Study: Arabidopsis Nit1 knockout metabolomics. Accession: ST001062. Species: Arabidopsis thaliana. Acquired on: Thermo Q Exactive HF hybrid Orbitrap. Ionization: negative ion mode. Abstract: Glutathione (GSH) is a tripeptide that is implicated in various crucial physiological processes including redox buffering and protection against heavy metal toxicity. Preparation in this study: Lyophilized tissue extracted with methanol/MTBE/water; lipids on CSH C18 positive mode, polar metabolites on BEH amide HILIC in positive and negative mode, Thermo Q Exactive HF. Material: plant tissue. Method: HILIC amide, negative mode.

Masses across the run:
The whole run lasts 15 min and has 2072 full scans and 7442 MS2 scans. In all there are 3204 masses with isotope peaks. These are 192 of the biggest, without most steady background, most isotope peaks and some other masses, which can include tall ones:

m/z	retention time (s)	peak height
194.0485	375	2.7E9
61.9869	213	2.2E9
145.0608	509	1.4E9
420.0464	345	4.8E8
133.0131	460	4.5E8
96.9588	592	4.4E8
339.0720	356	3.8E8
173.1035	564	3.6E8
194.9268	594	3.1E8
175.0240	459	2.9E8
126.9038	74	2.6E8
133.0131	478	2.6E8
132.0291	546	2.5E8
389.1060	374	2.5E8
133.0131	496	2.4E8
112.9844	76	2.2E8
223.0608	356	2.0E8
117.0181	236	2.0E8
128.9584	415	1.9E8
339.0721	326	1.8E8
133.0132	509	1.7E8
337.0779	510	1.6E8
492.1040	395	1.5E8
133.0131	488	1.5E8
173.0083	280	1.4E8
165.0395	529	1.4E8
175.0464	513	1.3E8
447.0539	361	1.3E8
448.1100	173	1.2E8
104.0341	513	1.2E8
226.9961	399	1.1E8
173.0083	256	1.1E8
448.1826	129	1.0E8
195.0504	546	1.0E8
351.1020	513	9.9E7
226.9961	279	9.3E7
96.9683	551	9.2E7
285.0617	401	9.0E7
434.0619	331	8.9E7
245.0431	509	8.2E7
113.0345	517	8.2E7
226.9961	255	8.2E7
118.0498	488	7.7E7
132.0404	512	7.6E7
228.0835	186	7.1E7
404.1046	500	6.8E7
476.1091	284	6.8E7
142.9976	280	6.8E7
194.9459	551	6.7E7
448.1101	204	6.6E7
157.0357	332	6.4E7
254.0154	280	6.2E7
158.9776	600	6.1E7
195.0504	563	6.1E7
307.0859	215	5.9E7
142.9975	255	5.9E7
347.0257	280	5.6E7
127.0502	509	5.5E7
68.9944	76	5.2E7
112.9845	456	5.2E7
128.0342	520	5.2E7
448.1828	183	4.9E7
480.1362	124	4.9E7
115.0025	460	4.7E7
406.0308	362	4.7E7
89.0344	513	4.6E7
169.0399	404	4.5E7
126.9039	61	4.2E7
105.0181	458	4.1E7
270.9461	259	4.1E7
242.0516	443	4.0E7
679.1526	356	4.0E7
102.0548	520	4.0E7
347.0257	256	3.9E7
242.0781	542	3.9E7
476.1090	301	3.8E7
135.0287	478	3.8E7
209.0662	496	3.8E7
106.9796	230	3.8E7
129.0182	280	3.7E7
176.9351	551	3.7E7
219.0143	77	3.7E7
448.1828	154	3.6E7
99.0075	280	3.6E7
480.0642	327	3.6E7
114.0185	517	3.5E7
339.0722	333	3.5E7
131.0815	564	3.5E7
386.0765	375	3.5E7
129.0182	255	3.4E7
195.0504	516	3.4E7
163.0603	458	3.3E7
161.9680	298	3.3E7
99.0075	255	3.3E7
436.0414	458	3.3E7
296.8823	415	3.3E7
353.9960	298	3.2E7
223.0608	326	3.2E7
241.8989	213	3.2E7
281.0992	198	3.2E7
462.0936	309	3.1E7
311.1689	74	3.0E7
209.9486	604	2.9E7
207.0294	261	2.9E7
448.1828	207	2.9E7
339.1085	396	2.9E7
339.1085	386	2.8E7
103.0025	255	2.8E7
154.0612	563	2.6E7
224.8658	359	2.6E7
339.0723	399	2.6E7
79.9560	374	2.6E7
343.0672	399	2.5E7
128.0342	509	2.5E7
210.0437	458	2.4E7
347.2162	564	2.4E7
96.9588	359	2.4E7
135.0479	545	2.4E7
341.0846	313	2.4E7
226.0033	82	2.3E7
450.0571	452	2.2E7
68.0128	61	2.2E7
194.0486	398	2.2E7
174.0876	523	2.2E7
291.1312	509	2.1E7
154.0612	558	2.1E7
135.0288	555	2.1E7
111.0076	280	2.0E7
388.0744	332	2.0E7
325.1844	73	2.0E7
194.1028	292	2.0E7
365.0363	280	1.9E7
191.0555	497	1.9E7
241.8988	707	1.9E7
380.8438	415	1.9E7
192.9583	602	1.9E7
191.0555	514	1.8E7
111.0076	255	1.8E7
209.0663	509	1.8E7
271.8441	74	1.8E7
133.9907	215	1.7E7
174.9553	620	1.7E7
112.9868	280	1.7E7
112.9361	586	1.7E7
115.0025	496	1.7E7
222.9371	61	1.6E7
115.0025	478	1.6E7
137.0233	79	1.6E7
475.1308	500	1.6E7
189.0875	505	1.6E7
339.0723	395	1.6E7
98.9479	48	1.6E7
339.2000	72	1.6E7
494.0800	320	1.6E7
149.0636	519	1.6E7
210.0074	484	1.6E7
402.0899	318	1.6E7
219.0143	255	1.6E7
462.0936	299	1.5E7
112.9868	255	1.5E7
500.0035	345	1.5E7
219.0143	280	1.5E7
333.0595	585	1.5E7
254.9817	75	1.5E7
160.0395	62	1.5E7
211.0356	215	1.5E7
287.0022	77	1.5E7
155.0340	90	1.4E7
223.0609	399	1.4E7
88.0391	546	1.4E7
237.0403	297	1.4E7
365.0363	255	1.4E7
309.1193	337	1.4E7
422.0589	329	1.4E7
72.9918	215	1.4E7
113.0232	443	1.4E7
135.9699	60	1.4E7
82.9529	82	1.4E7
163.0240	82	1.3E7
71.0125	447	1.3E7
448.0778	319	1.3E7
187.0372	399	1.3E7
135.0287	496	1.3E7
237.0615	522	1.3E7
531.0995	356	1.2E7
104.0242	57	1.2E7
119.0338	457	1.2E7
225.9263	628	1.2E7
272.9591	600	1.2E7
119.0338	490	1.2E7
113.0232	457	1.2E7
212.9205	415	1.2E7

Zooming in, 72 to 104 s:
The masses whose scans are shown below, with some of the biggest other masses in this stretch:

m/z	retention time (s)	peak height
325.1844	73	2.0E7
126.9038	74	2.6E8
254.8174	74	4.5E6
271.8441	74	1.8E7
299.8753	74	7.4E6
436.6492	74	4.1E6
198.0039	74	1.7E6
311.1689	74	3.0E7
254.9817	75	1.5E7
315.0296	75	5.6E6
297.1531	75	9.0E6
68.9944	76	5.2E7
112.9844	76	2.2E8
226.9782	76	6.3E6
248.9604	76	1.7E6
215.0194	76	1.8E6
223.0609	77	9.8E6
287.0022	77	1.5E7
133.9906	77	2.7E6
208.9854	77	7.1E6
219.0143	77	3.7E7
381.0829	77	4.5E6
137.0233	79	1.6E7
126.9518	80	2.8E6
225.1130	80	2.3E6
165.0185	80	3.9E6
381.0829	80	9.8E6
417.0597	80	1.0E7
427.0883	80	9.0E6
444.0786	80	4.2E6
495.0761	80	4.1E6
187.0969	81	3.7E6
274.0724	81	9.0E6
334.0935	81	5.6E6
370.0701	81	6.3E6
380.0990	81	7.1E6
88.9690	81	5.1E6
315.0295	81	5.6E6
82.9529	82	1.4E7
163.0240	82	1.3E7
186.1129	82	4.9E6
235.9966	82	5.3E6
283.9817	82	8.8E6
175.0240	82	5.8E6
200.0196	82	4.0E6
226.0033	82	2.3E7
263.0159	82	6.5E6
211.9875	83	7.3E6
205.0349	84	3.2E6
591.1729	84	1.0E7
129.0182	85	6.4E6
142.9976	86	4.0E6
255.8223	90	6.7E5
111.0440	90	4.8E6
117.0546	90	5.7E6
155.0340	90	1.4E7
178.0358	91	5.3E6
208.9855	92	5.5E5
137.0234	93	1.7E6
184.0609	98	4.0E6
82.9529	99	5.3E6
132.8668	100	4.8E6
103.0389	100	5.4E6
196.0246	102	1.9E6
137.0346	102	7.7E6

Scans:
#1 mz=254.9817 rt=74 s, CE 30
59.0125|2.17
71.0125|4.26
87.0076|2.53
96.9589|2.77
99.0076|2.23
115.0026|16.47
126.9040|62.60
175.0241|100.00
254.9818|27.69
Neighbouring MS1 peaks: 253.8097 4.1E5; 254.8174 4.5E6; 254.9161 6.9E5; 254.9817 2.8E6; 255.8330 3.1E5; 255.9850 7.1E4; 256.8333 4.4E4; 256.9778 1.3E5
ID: Likely formula C6H8O9S ([M-H]-, ion C6H7O9S-).
Chance of each structure for C6H8O9S [M-H]-: ascorbic acid 2-sulfate, O=C1OC(C(O)CO)C(O)=C1OS(=O)(=O)O, p=0.25; Ascorbic acid 3-sulfate, O=C1OC(C(O)CO)C(OS(=O)(=O)O)=C1O, p=0.12; other, p=0.63
Annotated peaks: 254.9818 C6H7O9S- (precursor); 175.0241 C6H7O6- (SO3 lost); 115.0026 C4H3O4-; 71.0125 C3H3O2-

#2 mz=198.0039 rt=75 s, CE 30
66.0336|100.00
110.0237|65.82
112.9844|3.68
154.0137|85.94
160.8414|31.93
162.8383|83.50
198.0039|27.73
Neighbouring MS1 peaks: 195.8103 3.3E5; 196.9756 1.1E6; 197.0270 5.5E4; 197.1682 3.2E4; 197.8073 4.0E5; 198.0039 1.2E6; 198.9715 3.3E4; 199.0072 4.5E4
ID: Likely formula C7H5NO6 ([M-H]-, ion C7H4NO6-). Likely class: Pyrroles.
Chance of each structure for C7H5NO6 [M-H]-: 1H-pyrrole-2,3,5-tricarboxylic acid, O=C(O)c1cc(C(=O)O)c(C(=O)O)[nH]1, p=0.38; 4-hydroxy-6-oxo-1H-pyridine-2,3-dicarboxylic acid, O=C(O)c1[nH]c(=O)cc(O)c1C(=O)O, p=0.04; 1H-pyrrole-2,3,4-tricarboxylic acid, O=C(O)c1c[nH]c(C(=O)O)c1C(=O)O, p=0.04; other, p=0.54
Annotated peaks: 198.0039 C7H4NO6- (precursor); 154.0137 C6H4NO4- (CO2 lost); 110.0237 C5H4NO2- (C2O4 lost); 66.0336 C4H4N-

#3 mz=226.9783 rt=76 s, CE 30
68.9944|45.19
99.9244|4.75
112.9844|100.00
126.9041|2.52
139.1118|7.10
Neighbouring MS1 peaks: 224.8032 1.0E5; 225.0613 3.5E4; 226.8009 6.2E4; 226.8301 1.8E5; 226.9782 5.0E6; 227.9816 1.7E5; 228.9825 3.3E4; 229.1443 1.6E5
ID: Ion formula C4HF6O4-; adduct and structure open.
Annotated peaks: 112.9844 C2F3O2-; 68.9944 CF3-

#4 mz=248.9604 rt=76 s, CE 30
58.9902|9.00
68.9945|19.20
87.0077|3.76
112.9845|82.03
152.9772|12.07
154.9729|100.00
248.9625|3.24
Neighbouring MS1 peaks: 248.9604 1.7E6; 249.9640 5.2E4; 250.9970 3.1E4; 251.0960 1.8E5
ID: Ion formula C4F6NaO4-; adduct and structure open. Another ion of the same compound would help confirm this.
Annotated peaks: 154.9729 C2F4NaO2- (C2F2O2 lost); 112.9845 C2F3O2-; 68.9945 CF3-

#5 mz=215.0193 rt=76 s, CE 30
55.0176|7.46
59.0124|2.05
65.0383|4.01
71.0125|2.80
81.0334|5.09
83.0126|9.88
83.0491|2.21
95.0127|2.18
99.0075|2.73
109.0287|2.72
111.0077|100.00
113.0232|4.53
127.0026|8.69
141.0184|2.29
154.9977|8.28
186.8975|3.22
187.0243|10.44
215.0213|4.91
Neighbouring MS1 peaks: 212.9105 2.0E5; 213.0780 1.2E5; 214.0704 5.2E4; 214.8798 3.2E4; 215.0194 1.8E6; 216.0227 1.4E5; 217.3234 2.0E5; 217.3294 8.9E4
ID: Ion formula C8H7O7-; adduct and structure open.
Annotated peaks: 187.0243 C7H7O6- (CO lost); 127.0026 C5H3O4- (C3H4O3 lost); 113.0232 C5H5O3-; 111.0077 C5H3O3-; 83.0126 C4H3O2-; 81.0334 C5H5O-; 65.0383 C5H5-; 55.0176 C3H3O-

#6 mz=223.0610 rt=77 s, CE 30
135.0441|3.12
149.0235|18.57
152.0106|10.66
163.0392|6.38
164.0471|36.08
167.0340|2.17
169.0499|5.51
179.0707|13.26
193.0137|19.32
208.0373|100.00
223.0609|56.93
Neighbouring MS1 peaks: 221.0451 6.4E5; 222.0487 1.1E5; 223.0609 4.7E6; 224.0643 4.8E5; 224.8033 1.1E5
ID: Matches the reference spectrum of Sinapic acid. Formula C11H12O5, ion [M-H]-, structure COc1cc(C=CC(=O)O)cc(OC)c1O. (Phenylpropanoids and polyketides / Cinnamic acids and derivatives).
Annotated peaks: 223.0609 C11H11O5- (precursor); 193.0137 C9H5O5- (C2H6 lost); 179.0707 C10H11O3- (CO2 lost); 169.0499 C8H9O4- (C3H2O lost); 167.0340 C8H7O4- (C3H4O lost); 163.0392 C9H7O3- coumarate; 149.0235 C8H5O3- (C3H6O2 lost); 135.0441 C8H7O2- (C3H4O3 lost)

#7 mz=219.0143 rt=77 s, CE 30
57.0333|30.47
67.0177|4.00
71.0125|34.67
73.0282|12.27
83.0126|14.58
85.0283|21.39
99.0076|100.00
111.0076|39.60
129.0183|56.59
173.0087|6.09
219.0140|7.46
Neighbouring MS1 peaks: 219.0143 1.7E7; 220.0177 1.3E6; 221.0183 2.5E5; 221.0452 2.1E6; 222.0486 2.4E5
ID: Ion formula C7H7O8-; adduct and structure open.
Annotated peaks: 219.0140 C7H7O8- (precursor); 173.0087 C6H5O6- (CH2O2 lost); 129.0183 C5H5O4- (C2H2O4 lost); 111.0076 C5H3O3-; 99.0076 C4H3O3-; 85.0283 C4H5O2-; 83.0126 C4H3O2-; 73.0282 C3H5O2-; 71.0125 C3H3O2-; 67.0177 C4H3O-; 57.0333 C3H5O-

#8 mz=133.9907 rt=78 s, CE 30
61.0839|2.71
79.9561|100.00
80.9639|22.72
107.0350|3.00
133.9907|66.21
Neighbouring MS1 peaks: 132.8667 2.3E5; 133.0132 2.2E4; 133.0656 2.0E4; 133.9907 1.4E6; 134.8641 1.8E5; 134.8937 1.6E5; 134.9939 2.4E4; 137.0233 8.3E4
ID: Likely formula C3H5NO3S ([M-H]-, ion C3H4NO3S-).
Annotated peaks: 133.9907 C3H4NO3S- (precursor); 80.9639 HO3S- (C3H3N lost)

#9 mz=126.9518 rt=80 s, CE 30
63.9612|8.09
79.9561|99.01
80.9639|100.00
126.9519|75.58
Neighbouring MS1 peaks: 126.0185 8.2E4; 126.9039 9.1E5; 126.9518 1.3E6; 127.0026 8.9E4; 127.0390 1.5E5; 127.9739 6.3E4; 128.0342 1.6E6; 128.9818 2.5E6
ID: Ion formula CH3O3S2-; adduct and structure open.
Annotated peaks: 126.9519 CH3O3S2- (precursor); 80.9639 HO3S- (CH2S lost)

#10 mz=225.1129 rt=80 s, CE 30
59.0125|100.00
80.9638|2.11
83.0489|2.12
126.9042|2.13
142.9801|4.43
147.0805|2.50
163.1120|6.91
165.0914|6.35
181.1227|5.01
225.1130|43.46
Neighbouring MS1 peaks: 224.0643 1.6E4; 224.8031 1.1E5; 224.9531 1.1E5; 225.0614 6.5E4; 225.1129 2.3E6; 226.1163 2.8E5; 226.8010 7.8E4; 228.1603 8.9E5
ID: Likely formula C12H18O4 ([M-H]-, ion C12H17O4-).
Chance of each structure for C12H18O4 [M-H]-: 12-hydroxyjasmonic acid, O=C(O)CC1CCC(=O)C1CC=CCCO, p=0.42; 4'-hydroxyjasmonic acid, CC(O)C=CCC1C(=O)CCC1CC(=O)O, p=0.06; other, p=0.52
Annotated peaks: 225.1130 C12H17O4- (precursor); 181.1227 C11H17O2- (CO2 lost); 165.0914 C10H13O2- (C2H4O2 lost); 163.1120 C11H15O- (CH2O3 lost); 59.0125 C2H3O2-

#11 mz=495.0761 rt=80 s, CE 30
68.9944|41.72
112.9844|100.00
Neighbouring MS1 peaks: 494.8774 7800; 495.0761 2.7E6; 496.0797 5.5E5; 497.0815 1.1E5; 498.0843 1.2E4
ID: Likely formula C17H18O10 ([M+CF3COO]-, ion C19H18F3O12-). Another ion of the same compound would help confirm this.
Annotated peaks: 112.9844 C2F3O2-; 68.9944 CF3-

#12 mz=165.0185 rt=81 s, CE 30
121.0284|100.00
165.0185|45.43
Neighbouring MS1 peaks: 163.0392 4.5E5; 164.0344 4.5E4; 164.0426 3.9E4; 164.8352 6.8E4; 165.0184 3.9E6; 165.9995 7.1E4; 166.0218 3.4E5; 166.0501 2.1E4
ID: Likely formula C8H6O4 ([M-H]-, ion C8H5O4-).
Annotated peaks: 165.0185 C8H5O4- (precursor); 121.0284 C7H5O2- (CO2 lost)

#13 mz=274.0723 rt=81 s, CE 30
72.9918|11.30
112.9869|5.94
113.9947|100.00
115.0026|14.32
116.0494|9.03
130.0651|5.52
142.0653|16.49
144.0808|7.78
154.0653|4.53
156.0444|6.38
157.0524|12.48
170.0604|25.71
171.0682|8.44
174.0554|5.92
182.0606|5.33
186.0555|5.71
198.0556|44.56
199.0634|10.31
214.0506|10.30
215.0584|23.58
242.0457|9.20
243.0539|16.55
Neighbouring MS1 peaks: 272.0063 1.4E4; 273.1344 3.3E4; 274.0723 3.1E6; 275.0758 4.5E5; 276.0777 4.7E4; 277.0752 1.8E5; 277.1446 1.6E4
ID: Ion formula C14H12NO5-; adduct and structure open.
Annotated peaks: 214.0506 C12H8NO3- (C2H4O2 lost); 198.0556 C12H8NO2- (C2H4O3 lost); 186.0555 C11H8NO2- (C3H4O3 lost); 182.0606 C12H8NO- (C2H4O4 lost); 174.0554 C10H8NO2-; 170.0604 C11H8NO-; 156.0444 C10H6NO-; 154.0653 C11H8N-; 144.0808 C10H10N-; 142.0653 C10H8N-; 130.0651 C9H8N-; 116.0494 C8H6N-; 115.0026 C4H3O4-; 112.9869 C4HO4-; 72.9918 C2HO3-

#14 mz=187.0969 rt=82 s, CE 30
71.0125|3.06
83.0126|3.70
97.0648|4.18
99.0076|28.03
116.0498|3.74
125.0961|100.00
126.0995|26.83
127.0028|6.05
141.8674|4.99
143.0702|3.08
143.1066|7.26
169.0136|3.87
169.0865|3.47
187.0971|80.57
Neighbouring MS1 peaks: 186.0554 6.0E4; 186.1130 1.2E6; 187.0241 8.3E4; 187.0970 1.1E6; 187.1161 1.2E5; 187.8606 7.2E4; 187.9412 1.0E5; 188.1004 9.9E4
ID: Likely formula C9H16O4 ([M-H]-, ion C9H15O4-).
Chance of each structure for C9H16O4 [M-H]-: Azelaic acid, O=C(O)CCCCCCCC(=O)O, p=0.30; Aspinonene, CC(O)C=CC(O)(CO)C1OC1C, p=0.03; other, p=0.67
Annotated peaks: 187.0971 C9H15O4- (precursor); 143.1066 C8H15O2- (CO2 lost); 125.0961 C8H13O- (CH2O3 lost); 99.0076 C4H3O3- (C5H12O lost); 97.0648 C6H9O- (C3H6O3 lost)

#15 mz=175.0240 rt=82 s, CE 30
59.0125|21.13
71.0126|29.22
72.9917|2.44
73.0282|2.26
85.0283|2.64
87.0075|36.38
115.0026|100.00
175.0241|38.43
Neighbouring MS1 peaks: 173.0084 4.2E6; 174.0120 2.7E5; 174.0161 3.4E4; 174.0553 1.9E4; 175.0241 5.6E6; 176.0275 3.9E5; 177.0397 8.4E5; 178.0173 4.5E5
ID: Level 2: Ascorbic acid | C6H8O6 | [M-H]- | O=C1OC(C(O)CO)C(O)=C1O Ambiguous: OCC(O)c1oc(O)c(O)c1O fits too. Class: Organoheterocyclic compounds > Dihydrofurans.
Annotated peaks: 175.0241 C6H7O6- (precursor); 115.0026 C4H3O4- (C2H4O2 lost); 87.0075 C3H3O3- (C3H4O3 lost); 85.0283 C4H5O2- (C2H2O4 lost); 73.0282 C3H5O2-; 72.9917 C2HO3-; 71.0126 C3H3O2-; 59.0125 C2H3O2-

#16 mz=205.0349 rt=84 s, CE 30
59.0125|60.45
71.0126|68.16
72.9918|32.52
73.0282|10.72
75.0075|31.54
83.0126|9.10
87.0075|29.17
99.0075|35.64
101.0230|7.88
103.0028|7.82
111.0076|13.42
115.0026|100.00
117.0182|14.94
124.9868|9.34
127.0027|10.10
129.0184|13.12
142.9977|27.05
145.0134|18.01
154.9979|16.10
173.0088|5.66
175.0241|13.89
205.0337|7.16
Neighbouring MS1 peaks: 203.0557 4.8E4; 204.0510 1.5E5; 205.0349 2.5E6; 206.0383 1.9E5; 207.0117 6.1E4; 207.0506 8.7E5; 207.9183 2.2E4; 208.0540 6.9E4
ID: Ion formula C7H9O7-; adduct and structure open.
Annotated peaks: 205.0337 C7H9O7- (precursor); 175.0241 C6H7O6- (CH2O lost); 173.0088 C6H5O6- (CH4O lost); 145.0134 C5H5O5- (C2H4O2 lost); 142.9977 C5H3O5- (C2H6O2 lost); 129.0184 C5H5O4- (C2H4O3 lost); 127.0027 C5H3O4- (C2H6O3 lost); 117.0182 C4H5O4- (C3H4O3 lost); 115.0026 C4H3O4- (C3H6O3 lost); 111.0076 C5H3O3- (C2H6O4 lost); 103.0028 C3H3O4-; 101.0230 C4H5O3-; 99.0075 C4H3O3-; 87.0075 C3H3O3-; 83.0126 C4H3O2-; 75.0075 C2H3O3-; 73.0282 C3H5O2-; 72.9918 C2HO3-; 71.0126 C3H3O2-; 59.0125 C2H3O2-

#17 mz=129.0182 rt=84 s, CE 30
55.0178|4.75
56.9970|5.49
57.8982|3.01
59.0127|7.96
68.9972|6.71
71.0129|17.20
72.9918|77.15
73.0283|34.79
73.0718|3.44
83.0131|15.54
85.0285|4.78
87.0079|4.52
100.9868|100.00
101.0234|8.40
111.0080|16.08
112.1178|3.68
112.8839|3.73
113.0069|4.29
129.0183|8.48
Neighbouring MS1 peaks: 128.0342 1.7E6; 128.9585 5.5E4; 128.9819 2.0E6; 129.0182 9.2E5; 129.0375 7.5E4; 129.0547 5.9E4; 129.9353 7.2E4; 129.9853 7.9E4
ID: Ion formula C5H5O4-; adduct and structure open.
Annotated peaks: 129.0183 C5H5O4- (precursor); 111.0080 C5H3O3- (H2O lost); 101.0234 C4H5O3- (CO lost); 100.9868 C3HO4- (C2H4 lost); 87.0079 C3H3O3- (C2H2O lost); 85.0285 C4H5O2- (CO2 lost); 83.0131 C4H3O2- (CH2O2 lost); 73.0283 C3H5O2- (C2O2 lost); 72.9918 C2HO3- (C3H4O lost); 71.0129 C3H3O2- (C2H2O2 lost); 68.9972 C3HO2- (C2H4O2 lost); 59.0127 C2H3O2- (C3H2O2 lost); 56.9970 C2HO2- (C3H4O2 lost); 55.0178 C3H3O- (C2H2O3 lost)

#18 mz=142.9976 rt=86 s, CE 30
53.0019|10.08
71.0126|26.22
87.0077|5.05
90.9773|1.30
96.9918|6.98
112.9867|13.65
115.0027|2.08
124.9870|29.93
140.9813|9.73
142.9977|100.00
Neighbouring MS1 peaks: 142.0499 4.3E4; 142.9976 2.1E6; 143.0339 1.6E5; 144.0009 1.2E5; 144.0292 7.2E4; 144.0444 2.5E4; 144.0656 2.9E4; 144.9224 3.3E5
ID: Ion formula C5H3O5-; adduct and structure open.
Annotated peaks: 142.9977 C5H3O5- (precursor); 115.0027 C4H3O4- (CO lost); 112.9867 C4HO4- (CH2O lost); 96.9918 C4HO3- (CH2O2 lost); 87.0077 C3H3O3- (C2O2 lost); 71.0126 C3H3O2- (C2O3 lost); 53.0019 C3HO- (C2H2O4 lost)

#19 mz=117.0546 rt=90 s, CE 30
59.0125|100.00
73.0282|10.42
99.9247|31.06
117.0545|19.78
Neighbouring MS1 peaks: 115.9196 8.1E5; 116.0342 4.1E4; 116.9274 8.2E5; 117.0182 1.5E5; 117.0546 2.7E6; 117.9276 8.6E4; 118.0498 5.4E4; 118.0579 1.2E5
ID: Ion formula C5H9O3-; adduct and structure open.
Annotated peaks: 117.0545 C5H9O3- (precursor); 73.0282 C3H5O2- (C2H4O lost); 59.0125 C2H3O2- (C3H6O lost)

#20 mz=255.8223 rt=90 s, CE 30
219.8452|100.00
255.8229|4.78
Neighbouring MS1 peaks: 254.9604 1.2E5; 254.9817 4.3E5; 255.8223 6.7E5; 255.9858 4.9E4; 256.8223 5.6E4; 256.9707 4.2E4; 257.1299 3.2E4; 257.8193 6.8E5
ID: Reads as inorganic or metal-containing ion. A better scan would help confirm this.

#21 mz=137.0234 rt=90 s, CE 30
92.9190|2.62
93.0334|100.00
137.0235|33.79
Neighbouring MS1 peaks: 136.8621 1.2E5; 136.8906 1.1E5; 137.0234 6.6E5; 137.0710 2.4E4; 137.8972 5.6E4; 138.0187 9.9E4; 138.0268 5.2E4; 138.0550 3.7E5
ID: Likely formula C7H6O3 ([M-H]-, ion C7H5O3-).
Chance of each structure for C7H6O3 [M-H]-: Salicylic acid, O=C(O)c1ccccc1O, p=0.28; 4-Hydroxybenzoic acid, O=C(O)c1ccc(O)cc1, p=0.15; O=C(O)C1=CC(=CO)C=C1, p=0.09; 3-hydroxybenzoic acid, O=C(O)c1cccc(O)c1, p=0.09; other, p=0.39
Annotated peaks: 137.0235 C7H5O3- (precursor); 93.0334 C6H5O- (CO2 lost)

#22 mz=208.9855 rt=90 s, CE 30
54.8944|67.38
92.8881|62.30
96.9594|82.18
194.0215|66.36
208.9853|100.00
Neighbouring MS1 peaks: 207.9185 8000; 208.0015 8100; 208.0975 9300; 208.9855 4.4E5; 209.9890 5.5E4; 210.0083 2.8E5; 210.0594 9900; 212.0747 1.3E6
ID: Reads as inorganic or metal-containing ion.

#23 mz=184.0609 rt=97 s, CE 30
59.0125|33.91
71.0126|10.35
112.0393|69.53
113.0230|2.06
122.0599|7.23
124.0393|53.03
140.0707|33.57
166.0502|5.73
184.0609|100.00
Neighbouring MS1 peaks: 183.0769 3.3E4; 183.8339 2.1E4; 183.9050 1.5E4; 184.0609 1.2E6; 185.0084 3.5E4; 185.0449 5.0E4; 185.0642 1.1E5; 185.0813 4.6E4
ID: Ion formula C8H10NO4-; adduct and structure open.
Annotated peaks: 184.0609 C8H10NO4- (precursor); 166.0502 C8H8NO3- (H2O lost); 140.0707 C7H10NO2- (CO2 lost); 124.0393 C6H6NO2- (C2H4O2 lost); 122.0599 C7H8NO- (CH2O3 lost); 112.0393 C5H6NO2- (C3H4O2 lost); 71.0126 C3H3O2-; 59.0125 C2H3O2-

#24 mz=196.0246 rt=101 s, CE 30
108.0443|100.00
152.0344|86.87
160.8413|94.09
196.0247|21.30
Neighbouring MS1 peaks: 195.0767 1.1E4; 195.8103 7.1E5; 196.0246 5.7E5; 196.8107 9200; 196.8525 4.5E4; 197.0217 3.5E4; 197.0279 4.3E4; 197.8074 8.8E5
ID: Likely formula C8H7NO5 ([M-H]-, ion C8H6NO5-).
Chance of each structure for C8H7NO5 [M-H]-: Ichiba acid, Cc1ncc(C(=O)O)c(C(=O)O)c1O, p=0.38; 2-amino-5-hydroxybenzene-1,3-dicarboxylic acid, Nc1c(C(=O)O)cc(O)cc1C(=O)O, p=0.13; 5-amino-2-hydroxybenzene-1,3-dicarboxylic acid, Nc1cc(C(=O)O)c(O)c(C(=O)O)c1, p=0.05; 2-amino-5-hydroxyterephthalic acid, Nc1cc(C(=O)O)c(O)cc1C(=O)O, p=0.03; other, p=0.41
Annotated peaks: 196.0247 C8H6NO5- (precursor); 152.0344 C7H6NO3- (CO2 lost); 108.0443 C6H6NO- (C2O4 lost)

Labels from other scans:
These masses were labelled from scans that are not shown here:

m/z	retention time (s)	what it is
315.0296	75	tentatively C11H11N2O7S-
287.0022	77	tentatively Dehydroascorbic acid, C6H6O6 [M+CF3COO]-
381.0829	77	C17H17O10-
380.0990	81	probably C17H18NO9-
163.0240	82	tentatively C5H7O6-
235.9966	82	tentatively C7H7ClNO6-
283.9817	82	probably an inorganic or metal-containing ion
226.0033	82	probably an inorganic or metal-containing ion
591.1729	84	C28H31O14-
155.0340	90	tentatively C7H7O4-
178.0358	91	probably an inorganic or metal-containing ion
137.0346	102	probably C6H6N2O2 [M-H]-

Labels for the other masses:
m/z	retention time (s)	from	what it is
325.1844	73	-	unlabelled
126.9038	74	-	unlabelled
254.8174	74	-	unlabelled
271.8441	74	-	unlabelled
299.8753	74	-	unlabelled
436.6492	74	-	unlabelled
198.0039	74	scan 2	probably C7H5NO6 [M-H]-
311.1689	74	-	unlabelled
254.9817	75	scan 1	probably C6H8O9S [M-H]-
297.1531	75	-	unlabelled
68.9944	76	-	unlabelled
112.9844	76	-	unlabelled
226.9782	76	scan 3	C4HF6O4-
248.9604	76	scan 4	probably C4F6NaO4-
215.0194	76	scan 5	C8H7O7-
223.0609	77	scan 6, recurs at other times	putatively Sinapic acid, C11H12O5 [M-H]- (perhaps background, or a peak's tail)
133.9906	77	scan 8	probably C3H5NO3S [M-H]-
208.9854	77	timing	probably [M+Cl]- of the molecule that gives 287.0022 (tentatively Dehydroascorbic acid)
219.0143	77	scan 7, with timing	probably [M+HCOO]- of the molecule that gives 287.0022 (tentatively Dehydroascorbic acid)
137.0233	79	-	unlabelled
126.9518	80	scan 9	CH3O3S2-
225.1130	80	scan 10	probably C12H18O4 [M-H]-
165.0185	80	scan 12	probably C8H6O4 [M-H]-
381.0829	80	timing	probably [M-H]- of the molecule that gives 495.0761 (C17H18O10)
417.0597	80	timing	probably [M+Cl]- of the molecule that gives 495.0761 (C17H18O10)
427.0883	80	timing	probably [M+HCOO]- of the molecule that gives 495.0761 (C17H18O10)
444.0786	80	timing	probably [M+NO3]- of the molecule that gives 495.0761 (C17H18O10)
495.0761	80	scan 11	probably C17H18O10 [M+CF3COO]-
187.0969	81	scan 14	probably C9H16O4 [M-H]-
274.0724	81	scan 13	C14H12NO5-
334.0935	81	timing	probably [M-H]- of the molecule that gives 380.0990 (C16H17NO7)
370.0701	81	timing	probably [M+Cl]- of the molecule that gives 380.0990 (C16H17NO7)
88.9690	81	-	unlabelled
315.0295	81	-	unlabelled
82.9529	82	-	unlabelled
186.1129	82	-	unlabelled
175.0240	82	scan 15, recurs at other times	putatively Ascorbic acid or an isomer, C6H8O6 [M-H]- (perhaps background, or a peak's tail)
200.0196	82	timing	probably [M-H]- of the molecule that gives 235.9966 (tentatively C7H7NO6)
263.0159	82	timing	probably [M+NO3]- of the molecule that gives 235.9966 (tentatively C7H7NO6)
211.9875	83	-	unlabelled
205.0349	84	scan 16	C7H9O7-
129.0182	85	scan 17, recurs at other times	C5H5O4- (perhaps background, or a peak's tail)
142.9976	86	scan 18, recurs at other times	C5H3O5- (perhaps background, or a peak's tail)
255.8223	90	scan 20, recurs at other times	probably an inorganic or metal-containing ion (perhaps background, or a peak's tail)
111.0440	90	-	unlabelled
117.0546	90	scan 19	C5H9O3-
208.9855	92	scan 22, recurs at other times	probably an inorganic or metal-containing ion (perhaps background, or a peak's tail)
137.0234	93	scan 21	probably C7H6O3 [M-H]-
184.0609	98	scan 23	C8H10NO4-
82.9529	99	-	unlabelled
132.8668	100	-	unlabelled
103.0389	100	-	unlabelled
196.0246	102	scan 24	probably C8H7NO5 [M-H]-

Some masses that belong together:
- At 77 s, 3 masses probably come from one molecule, tentatively Dehydroascorbic acid (C6H6O6): 287.0022 [M+CF3COO]-, 219.0143 [M+HCOO]- and 208.9854 [M+Cl]-.
- At 80 s, 5 masses probably come from one molecule, C17H18O10: 495.0761 [M+CF3COO]-, 381.0829 [M-H]-, 427.0883 [M+HCOO]-, 417.0597 [M+Cl]- and 444.0786 [M+NO3]-.
- At 81 s, 3 masses probably come from one molecule, C16H17NO7: 380.0990 [M+HCOO]-, 334.0935 [M-H]- and 370.0701 [M+Cl]-.
- At 82 s, 3 masses probably come from one molecule, C7H7NO6: 235.9966 [M+Cl]-, 200.0196 [M-H]- and 263.0159 [M+NO3]-.